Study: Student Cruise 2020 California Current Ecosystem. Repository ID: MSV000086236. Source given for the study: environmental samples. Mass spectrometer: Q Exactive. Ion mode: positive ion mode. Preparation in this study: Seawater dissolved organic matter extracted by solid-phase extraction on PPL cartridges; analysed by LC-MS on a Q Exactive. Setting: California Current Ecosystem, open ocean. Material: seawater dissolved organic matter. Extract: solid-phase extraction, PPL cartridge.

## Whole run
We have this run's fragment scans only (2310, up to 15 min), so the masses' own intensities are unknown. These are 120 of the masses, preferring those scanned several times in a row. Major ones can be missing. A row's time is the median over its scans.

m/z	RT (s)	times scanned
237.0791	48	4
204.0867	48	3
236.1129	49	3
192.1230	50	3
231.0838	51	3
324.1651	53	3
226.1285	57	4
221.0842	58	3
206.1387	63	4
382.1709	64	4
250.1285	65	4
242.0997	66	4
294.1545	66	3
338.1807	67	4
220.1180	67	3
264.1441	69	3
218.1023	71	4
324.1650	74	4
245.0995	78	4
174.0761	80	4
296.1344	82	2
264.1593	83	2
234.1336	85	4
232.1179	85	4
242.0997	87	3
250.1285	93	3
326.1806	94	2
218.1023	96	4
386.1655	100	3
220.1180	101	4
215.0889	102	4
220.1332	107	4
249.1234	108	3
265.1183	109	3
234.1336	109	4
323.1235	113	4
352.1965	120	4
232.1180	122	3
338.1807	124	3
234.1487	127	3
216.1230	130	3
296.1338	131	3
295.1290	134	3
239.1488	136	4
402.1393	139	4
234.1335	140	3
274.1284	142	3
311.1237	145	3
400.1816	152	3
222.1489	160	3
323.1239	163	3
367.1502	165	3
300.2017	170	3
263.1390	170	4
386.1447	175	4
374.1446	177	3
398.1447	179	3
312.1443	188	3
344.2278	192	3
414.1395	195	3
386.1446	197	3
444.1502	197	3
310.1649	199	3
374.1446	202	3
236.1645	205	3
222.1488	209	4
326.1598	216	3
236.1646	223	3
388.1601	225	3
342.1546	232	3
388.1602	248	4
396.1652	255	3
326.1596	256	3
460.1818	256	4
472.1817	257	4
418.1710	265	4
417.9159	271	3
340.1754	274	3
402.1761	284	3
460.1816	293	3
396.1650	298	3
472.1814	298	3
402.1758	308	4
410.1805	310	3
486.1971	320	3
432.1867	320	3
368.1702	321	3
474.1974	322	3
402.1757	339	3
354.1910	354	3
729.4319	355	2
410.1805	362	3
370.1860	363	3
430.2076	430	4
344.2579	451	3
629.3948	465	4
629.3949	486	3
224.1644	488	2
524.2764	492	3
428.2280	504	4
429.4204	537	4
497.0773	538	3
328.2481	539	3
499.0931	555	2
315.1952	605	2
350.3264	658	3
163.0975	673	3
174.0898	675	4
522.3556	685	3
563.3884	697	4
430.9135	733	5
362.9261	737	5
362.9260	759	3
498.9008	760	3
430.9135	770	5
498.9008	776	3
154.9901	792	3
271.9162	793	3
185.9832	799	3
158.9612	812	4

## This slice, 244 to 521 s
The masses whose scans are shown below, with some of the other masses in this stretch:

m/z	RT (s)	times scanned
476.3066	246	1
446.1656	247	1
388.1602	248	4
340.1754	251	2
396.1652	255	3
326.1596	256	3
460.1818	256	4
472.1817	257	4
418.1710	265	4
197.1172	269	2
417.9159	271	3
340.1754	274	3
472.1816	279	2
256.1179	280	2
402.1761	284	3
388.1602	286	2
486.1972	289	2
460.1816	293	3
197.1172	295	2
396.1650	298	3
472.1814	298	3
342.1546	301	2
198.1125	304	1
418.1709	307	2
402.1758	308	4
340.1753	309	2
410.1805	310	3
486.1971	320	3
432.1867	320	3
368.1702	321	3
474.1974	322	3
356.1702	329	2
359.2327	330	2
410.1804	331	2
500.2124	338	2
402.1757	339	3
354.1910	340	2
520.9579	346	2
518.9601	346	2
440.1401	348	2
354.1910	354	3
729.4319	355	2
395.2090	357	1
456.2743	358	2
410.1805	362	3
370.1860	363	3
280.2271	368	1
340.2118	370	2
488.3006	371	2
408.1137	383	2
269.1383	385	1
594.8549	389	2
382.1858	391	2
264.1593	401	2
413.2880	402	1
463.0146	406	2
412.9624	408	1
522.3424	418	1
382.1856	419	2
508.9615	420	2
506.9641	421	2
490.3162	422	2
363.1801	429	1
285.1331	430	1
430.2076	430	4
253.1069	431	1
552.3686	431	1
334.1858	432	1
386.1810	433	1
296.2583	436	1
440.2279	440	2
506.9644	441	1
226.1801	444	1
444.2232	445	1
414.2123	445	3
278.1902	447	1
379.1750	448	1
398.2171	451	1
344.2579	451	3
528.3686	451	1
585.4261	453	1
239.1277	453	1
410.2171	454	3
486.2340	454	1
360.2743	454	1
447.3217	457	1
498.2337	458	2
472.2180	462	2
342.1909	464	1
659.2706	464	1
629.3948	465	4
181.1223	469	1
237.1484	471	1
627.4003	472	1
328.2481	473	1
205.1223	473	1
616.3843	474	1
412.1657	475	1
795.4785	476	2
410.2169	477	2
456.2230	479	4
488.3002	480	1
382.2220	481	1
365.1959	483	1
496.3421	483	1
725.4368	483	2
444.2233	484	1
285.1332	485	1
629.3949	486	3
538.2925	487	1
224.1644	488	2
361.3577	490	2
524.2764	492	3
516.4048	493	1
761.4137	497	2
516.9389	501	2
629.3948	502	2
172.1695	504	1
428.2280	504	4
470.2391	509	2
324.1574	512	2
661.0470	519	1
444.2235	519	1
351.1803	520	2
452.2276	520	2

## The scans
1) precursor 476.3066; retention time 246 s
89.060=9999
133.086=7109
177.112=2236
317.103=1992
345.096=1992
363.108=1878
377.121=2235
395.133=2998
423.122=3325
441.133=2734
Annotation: Likely decaethylene glycol, OCCOCCOCCOCCOCCOCCOCCOCCOCCOCCO (C20H42O11, [M+NH4]+).

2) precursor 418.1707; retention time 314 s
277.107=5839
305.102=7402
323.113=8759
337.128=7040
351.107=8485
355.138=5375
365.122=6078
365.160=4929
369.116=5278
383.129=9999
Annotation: Assigned ions: 351.107 C17H19O8+, 323.113 C16H19O7+. Ion C18H28NO10+, likely [M+NH4]+ of C18H24O10; structure open.

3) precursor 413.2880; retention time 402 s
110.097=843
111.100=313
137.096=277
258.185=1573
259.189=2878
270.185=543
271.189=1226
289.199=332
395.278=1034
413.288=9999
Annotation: Best ion formula, uncertain: C26H38NO3+. What was isolated is the M+1 isotope of that ion.

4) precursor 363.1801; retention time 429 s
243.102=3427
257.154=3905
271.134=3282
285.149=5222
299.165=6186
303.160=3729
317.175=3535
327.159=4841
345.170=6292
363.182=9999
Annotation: The ion is C20H27O6+.

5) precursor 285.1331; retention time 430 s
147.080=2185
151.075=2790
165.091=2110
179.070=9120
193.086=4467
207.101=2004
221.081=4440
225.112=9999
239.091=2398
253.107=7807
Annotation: Assigned ions: 253.107 C13H17O5+, 225.112 C12H17O4+, 221.081 C12H13O4+, 193.086 C11H13O3+, 179.070 C10H11O3+, 151.075 C9H11O2+. Ion C14H21O6+, likely [M+H]+ of C14H20O6; structure open.

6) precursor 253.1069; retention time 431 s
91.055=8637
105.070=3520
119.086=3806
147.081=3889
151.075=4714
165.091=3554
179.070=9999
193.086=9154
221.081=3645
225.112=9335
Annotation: The ion is C13H17O5+.

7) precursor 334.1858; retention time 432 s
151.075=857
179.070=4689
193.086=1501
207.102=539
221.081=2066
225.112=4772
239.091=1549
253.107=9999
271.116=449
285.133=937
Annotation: Fragment formulas: 253.107 C13H17O5+, 225.112 C12H17O4+, 179.070 C10H11O3+. Ion C15H28NO7+, likely [M+NH4]+ of C15H24O7; structure open.

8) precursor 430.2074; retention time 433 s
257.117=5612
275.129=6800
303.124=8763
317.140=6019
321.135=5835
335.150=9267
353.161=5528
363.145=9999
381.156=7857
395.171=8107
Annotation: Ion C20H32NO9+, likely [M+NH4]+ of C20H28O9; structure open.

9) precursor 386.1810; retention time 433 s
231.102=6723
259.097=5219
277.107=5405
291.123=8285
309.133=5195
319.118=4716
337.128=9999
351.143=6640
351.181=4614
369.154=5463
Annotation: Fragment formulas: 337.128 C17H21O7+, 291.123 C16H19O5+, 277.107 C15H17O5+. Ion C18H28NO8+, likely [M+NH4]+ of C18H24O8; structure open.

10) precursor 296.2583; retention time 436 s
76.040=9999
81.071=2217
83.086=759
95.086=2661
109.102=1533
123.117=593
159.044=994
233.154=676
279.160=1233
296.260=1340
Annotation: The ion is C18H34NO2+.

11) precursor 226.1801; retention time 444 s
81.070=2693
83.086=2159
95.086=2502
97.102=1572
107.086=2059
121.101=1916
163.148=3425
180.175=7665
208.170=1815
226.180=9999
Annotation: Assigned product ions: 180.175 C12H22N+, 163.148 C12H19+, 107.086 C8H11+, 95.086 C7H11+, 83.086 C6H11+, 81.070 C6H9+. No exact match. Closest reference: Brassylic acid, O=C(O)CCCCCCCCCCCC(=O)O ([M+H-H2O]+ 227.1642), shifted by -0.9840 (+HN -O). Ion formula C13H24NO2+. The link is tentative.

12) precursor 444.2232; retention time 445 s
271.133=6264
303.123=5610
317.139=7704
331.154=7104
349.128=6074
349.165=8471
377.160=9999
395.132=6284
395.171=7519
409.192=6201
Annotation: Assigned ions: 377.160 C20H25O7+, 349.165 C19H25O6+, 317.139 C18H21O5+. Ion C21H34NO9+, likely [M+NH4]+ of C21H30O9; structure open.

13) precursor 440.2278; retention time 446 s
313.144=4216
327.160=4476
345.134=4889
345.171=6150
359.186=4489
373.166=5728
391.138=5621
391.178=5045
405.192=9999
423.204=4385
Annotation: Ion C22H34NO8+, likely [M+NH4]+ of C22H30O8; structure open.

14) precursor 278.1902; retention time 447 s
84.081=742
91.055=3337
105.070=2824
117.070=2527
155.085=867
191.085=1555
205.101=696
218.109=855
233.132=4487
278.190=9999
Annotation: The precursor loses C2H7N (dimethylamine or ethylamine) to 233.132. Characteristic ions: 91.055 benzyl/tropylium. Neutral formula C20H23N ([M+H]+); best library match Amitriptyline, SMILES CN(C)CCC=C1c2ccccc2CCc2ccccc21.

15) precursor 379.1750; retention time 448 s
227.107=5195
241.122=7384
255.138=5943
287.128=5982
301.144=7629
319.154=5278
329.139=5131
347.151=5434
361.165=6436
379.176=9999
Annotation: Peaks explained: 361.165 C20H25O6+, 301.144 C18H21O4+, 287.128 C17H19O4+, 241.122 C16H17O2+. The ion is C20H27O7+.

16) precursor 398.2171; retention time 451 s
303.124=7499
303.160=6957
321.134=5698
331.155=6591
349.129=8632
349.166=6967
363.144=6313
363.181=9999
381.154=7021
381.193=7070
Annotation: Peaks explained: 381.193 C20H29O7+, 363.181 C20H27O6+, 349.166 C19H25O6+, 303.124 C17H19O5+. Ion C20H32NO7+, likely [M+NH4]+ of C20H28O7; structure open.

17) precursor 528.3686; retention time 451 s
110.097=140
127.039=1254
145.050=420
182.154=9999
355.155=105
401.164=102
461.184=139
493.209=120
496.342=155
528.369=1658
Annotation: Tentative formulas, best first: C32H50NO5+ 0.85. Assuming C32H50NO5+: assigned ions: 182.154 C11H20NO+, 127.039 C6H7O3+. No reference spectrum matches.

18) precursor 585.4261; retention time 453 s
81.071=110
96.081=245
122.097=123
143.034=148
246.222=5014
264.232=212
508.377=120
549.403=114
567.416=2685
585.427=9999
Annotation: Peaks explained: 567.416 C35H55N2O4+, 246.222 C17H28N+, 96.081 C6H10N+. The ion is C35H57N2O5+.

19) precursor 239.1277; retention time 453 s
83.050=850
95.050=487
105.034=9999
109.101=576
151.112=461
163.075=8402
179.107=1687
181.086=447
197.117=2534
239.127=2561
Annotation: Fragment formulas: 163.075 C10H11O2+, 105.034 C7H5O+. Ion C13H19O4+, likely [M+H]+ of C13H18O4; structure open. Likely class: Benzene and substituted derivatives.

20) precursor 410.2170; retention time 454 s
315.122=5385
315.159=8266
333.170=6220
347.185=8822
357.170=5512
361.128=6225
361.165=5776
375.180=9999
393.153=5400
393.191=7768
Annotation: Assigned ions: 375.180 C21H27O6+, 347.185 C20H27O5+. Ion C21H32NO7+, likely [M+NH4]+ of C21H28O7; structure open.

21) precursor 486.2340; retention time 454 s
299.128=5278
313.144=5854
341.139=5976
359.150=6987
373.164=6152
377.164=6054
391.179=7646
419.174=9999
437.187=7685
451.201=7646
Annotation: Assigned ions: 359.150 C20H23O6+, 341.139 C20H21O5+. Ion C23H36NO10+, likely [M+NH4]+ of C23H32O10; structure open.

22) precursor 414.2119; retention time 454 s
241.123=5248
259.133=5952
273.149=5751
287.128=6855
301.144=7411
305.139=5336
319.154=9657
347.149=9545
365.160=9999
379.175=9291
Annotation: Peaks explained: 365.160 C19H25O7+, 347.149 C19H23O6+, 319.154 C18H23O5+. Ion C20H32NO8+, likely [M+NH4]+ of C20H28O8; structure open.

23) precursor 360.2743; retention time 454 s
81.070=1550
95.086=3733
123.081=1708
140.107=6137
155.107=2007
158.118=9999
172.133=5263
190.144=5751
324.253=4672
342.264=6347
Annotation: Fragments: 342.264 C19H36NO4+, 190.144 C9H20NO3+, 158.118 C8H16NO2+, 140.107 C8H14NO+. Ion C19H38NO5+, likely [M+H]+ of C19H37NO5; structure open.

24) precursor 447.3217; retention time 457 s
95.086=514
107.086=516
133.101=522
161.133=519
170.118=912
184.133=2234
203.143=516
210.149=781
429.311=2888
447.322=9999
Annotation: Peaks explained: 429.311 C26H41N2O3+, 184.133 C10H18NO2+, 170.118 C9H16NO2+. The ion is C26H43N2O4+.

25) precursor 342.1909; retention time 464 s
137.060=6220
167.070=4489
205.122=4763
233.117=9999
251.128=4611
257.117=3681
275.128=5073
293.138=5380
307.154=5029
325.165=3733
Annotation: Assigned ions: 307.154 C17H23O5+, 251.128 C14H19O4+, 233.117 C14H17O3+, 205.122 C13H17O2+, 167.070 C9H11O3+, 137.060 C8H9O2+. Ion C17H28NO6+, likely [M+NH4]+ of C17H24O6; structure open.

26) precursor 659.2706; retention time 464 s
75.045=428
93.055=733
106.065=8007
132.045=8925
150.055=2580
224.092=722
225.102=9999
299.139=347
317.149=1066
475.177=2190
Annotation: Peaks explained: 225.102 C14H13N2O+, 132.045 C8H6NO+. Ion C35H39N4O9+, likely [M+H]+ of C35H38N4O9; structure open.
Structure candidates for C35H38N4O9 [M+H]+, most likely first:
O=C(Nc1ccc(Cc2ccc(NC(=O)OCC(O)CO)cc2)cc1)Nc1ccc(Cc2ccc(NC(=O)OCC(O)CO)cc2)cc1 (in silico) (0.20)
other (0.80)

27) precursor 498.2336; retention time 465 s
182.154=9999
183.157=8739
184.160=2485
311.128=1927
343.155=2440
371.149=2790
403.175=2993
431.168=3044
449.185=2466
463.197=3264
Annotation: Fragments: 463.197 C24H31O9+, 403.175 C22H27O7+, 182.154 C11H20NO+. The ion is C24H36NO10+.

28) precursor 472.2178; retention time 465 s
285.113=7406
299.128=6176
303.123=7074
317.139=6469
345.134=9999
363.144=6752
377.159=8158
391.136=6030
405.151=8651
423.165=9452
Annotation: Fragments: 423.165 C21H27O9+, 345.134 C19H21O6+. Ion C22H34NO10+, likely [M+NH4]+ of C22H30O10; structure open.

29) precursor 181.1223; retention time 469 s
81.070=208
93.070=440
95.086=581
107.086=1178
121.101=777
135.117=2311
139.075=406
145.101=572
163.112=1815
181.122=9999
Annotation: Assigned ions: 163.112 C11H15O+, 135.117 C10H15+, 121.101 C9H13+, 107.086 C8H11+. [M+H]+ of Dihydroactinidiolide (C11H16O2); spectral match. CC1(C)CCCC2(C)OC(=O)C=C12

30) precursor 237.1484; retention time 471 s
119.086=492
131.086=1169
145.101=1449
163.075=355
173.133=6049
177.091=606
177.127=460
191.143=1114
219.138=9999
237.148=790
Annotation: Assigned product ions: 219.138 C14H19O2+, 173.133 C13H17+. Ion C14H21O3+, likely [M+H]+ of C14H20O3; structure open.

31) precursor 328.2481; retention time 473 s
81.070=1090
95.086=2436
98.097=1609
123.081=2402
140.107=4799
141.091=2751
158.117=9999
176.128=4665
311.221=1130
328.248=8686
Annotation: Peaks explained: 176.128 C8H18NO3+, 158.117 C8H16NO2+, 140.107 C8H14NO+, 123.081 C8H11O+. C18H33NO4, [M+H]+: CC(C)CC1NC(=O)CCCCCCCC(C)OC(=O)CC1O or an isomer (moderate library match).

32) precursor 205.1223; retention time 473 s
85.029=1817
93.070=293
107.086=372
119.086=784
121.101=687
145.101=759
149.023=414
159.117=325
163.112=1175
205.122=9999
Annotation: Assigned product ions: 163.112 C11H15O+, 85.029 C4H5O2+. The ion is C13H17O2+.

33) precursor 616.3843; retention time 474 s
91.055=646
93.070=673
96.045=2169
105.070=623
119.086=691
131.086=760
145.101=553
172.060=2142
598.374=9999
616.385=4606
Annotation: Assigned ions: 598.374 C35H52NO7+, 96.045 C5H6NO+. The ion is C35H54NO8+.

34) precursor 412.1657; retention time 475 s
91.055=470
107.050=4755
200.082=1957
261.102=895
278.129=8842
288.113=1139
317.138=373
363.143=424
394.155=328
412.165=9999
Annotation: Diagnostic: 107.050 hydroxybenzyl. Formula C25H21N3O3, ion [M+H]+. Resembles Coelenteramide (OC(Cc1ccc(O)cc1)=Nc1ncc(-c2ccc(O)cc2)nc1Cc1ccccc1) but not peak for peak; possibly an isomer. (Benzenoids > Benzene and substituted derivatives)

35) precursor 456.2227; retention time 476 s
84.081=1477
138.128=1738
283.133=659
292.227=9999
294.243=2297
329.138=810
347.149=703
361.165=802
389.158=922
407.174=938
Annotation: Assigned ions: 361.165 C20H25O6+, 329.138 C19H21O5+, 294.243 C18H32NO2+, 292.227 C18H30NO2+. The ion is C22H34NO9+.

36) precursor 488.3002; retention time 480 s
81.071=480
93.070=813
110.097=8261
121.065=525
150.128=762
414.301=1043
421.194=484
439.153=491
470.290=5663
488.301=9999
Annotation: The ion is C28H42NO6+.

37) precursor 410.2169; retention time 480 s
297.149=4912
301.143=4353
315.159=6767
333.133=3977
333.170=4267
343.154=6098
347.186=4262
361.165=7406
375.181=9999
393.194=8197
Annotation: Assigned product ions: 375.181 C21H27O6+, 361.165 C20H25O6+, 315.159 C19H23O4+. Ion C21H32NO7+, likely [M+NH4]+ of C21H28O7; structure open.

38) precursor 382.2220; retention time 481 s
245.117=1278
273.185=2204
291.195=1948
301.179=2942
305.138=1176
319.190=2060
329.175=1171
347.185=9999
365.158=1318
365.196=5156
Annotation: Ion C20H32NO6+, likely [M+NH4]+ of C20H28O6; structure open.

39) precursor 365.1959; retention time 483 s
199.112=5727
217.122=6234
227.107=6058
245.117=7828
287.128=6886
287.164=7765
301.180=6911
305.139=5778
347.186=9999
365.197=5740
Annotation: Comes out with scan 38, and together they fit one molecule, C20H28O6, as [M+NH4]+ there and [M+H]+ here. So this ion is probably C20H29O6+.

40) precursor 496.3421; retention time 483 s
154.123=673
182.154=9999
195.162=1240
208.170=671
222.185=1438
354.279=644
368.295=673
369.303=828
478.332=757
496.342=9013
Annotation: Assigned ions: 222.185 C14H24NO+, 182.154 C11H20NO+. The ion is C31H46NO4+.

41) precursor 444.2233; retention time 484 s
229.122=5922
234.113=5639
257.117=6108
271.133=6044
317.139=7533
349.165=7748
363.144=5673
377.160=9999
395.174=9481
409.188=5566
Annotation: The ion is C21H34NO9+.

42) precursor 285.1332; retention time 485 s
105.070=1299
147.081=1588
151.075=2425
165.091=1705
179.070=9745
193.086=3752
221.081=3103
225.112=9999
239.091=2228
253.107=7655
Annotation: Fragments: 225.112 C12H17O4+, 179.070 C10H11O3+. Ion C14H21O6+, likely [M+H]+ of C14H20O6; structure open.

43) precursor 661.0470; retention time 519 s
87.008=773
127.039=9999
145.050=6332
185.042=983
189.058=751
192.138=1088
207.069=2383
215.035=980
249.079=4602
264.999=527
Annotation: Fragments with one fitting formula: 127.039 C6H7O3+, 87.008 C3H3O3+. Formula: undetermined. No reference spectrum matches.

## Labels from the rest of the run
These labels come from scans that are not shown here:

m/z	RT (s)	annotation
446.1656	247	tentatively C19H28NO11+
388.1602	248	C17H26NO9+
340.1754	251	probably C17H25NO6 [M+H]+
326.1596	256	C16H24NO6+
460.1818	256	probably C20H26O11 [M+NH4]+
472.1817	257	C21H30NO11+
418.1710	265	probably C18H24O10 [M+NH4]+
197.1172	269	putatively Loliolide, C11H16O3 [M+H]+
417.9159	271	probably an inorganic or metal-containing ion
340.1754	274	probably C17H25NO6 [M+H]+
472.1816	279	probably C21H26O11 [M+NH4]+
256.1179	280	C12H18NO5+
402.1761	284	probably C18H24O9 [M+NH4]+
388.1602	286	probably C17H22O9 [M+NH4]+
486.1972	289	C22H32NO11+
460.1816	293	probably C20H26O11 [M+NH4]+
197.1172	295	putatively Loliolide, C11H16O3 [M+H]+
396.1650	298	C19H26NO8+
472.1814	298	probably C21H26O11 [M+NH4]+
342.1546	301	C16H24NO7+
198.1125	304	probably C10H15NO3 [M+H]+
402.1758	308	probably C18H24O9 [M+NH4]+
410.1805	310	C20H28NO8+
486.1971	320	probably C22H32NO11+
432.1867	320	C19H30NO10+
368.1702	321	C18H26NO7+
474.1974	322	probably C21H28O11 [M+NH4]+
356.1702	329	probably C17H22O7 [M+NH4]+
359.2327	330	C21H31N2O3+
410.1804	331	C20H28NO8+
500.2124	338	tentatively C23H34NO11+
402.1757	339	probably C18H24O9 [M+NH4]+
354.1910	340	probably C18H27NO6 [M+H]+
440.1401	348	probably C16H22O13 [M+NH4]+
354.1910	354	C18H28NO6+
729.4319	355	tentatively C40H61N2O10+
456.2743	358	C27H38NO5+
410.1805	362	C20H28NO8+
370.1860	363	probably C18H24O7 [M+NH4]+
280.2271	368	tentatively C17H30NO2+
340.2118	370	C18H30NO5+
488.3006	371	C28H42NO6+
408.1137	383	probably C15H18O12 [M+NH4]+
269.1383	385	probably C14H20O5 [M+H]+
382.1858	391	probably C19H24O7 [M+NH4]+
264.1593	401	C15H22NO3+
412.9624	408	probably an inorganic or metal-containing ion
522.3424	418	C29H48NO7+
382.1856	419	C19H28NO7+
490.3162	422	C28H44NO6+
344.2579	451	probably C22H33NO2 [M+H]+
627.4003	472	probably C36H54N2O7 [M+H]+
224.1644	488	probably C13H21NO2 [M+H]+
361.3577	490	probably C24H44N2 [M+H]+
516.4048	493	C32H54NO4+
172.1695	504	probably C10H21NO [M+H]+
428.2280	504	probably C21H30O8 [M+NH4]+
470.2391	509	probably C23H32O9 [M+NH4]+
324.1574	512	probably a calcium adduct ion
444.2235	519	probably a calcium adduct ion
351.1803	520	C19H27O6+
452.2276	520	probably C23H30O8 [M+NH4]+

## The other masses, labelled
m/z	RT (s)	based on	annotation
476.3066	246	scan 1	likely decaethylene glycol, C20H42O11 [M+NH4]+, usually a lab contaminant
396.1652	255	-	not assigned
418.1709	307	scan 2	probably C18H24O10 [M+NH4]+
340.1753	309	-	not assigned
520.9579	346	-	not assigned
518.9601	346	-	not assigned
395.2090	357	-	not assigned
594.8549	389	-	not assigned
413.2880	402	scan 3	perhaps an isotope peak of C26H38NO3+
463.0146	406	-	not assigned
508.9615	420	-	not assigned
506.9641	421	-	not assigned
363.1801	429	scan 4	C20H27O6+
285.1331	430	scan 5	probably C14H20O6 [M+H]+
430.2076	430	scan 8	probably C20H28O9 [M+NH4]+
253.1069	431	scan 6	C13H17O5+
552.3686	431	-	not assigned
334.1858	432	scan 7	probably C15H24O7 [M+NH4]+
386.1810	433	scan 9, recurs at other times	probably C18H24O8 [M+NH4]+ (perhaps background, or a peak's tail)
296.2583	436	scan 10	C18H34NO2+
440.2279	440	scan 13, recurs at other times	probably C22H30O8 [M+NH4]+ (perhaps background, or a peak's tail)
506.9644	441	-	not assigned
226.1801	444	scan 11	C13H24NO2+
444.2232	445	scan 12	probably C21H30O9 [M+NH4]+
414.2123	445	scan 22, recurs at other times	probably C20H28O8 [M+NH4]+ (perhaps background, or a peak's tail)
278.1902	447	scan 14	putatively Amitriptyline, C20H23N [M+H]+
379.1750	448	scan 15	C20H27O7+
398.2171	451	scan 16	probably C20H28O7 [M+NH4]+
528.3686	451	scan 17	not assigned
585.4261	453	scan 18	C35H57N2O5+
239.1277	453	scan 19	probably C13H18O4 [M+H]+
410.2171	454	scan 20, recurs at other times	probably C21H28O7 [M+NH4]+ (perhaps background, or a peak's tail)
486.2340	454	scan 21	probably C23H32O10 [M+NH4]+
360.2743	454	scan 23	probably C19H37NO5 [M+H]+
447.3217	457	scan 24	C26H43N2O4+
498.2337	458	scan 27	C24H36NO10+
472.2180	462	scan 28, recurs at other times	probably C22H30O10 [M+NH4]+ (perhaps background, or a peak's tail)
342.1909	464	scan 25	probably C17H24O6 [M+NH4]+
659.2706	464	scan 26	probably C35H38N4O9 [M+H]+
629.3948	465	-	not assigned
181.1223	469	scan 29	putatively Dihydroactinidiolide, C11H16O2 [M+H]+
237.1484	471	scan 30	probably C14H20O3 [M+H]+
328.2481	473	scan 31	tentatively CC(C)CC1NC(=O)CCCCCCCC(C)OC(=O)CC1O or an isomer, C18H33NO4 [M+H]+
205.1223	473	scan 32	C13H17O2+
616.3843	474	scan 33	C35H54NO8+
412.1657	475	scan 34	tentatively Coelenteramide or an isomer, C25H21N3O3 [M+H]+
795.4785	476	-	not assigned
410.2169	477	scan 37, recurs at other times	probably C21H28O7 [M+NH4]+ (perhaps background, or a peak's tail)
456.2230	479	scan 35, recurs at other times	C22H34NO9+ (perhaps background, or a peak's tail)
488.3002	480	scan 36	C28H42NO6+
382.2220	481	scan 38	probably C20H28O6 [M+NH4]+
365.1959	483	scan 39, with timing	probably [M+H]+ of the molecule that gives 382.2220 (C20H28O6)
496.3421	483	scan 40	C31H46NO4+
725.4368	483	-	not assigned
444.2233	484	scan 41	C21H34NO9+
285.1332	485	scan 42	probably C14H20O6 [M+H]+
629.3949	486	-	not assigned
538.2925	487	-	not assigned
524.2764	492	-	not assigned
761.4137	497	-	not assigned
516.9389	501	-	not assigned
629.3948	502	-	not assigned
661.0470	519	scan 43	not assigned

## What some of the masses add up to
- At 481 s, 2 masses probably come from one molecule, C20H28O6: 382.2220 [M+NH4]+ and 365.1959 [M+H]+.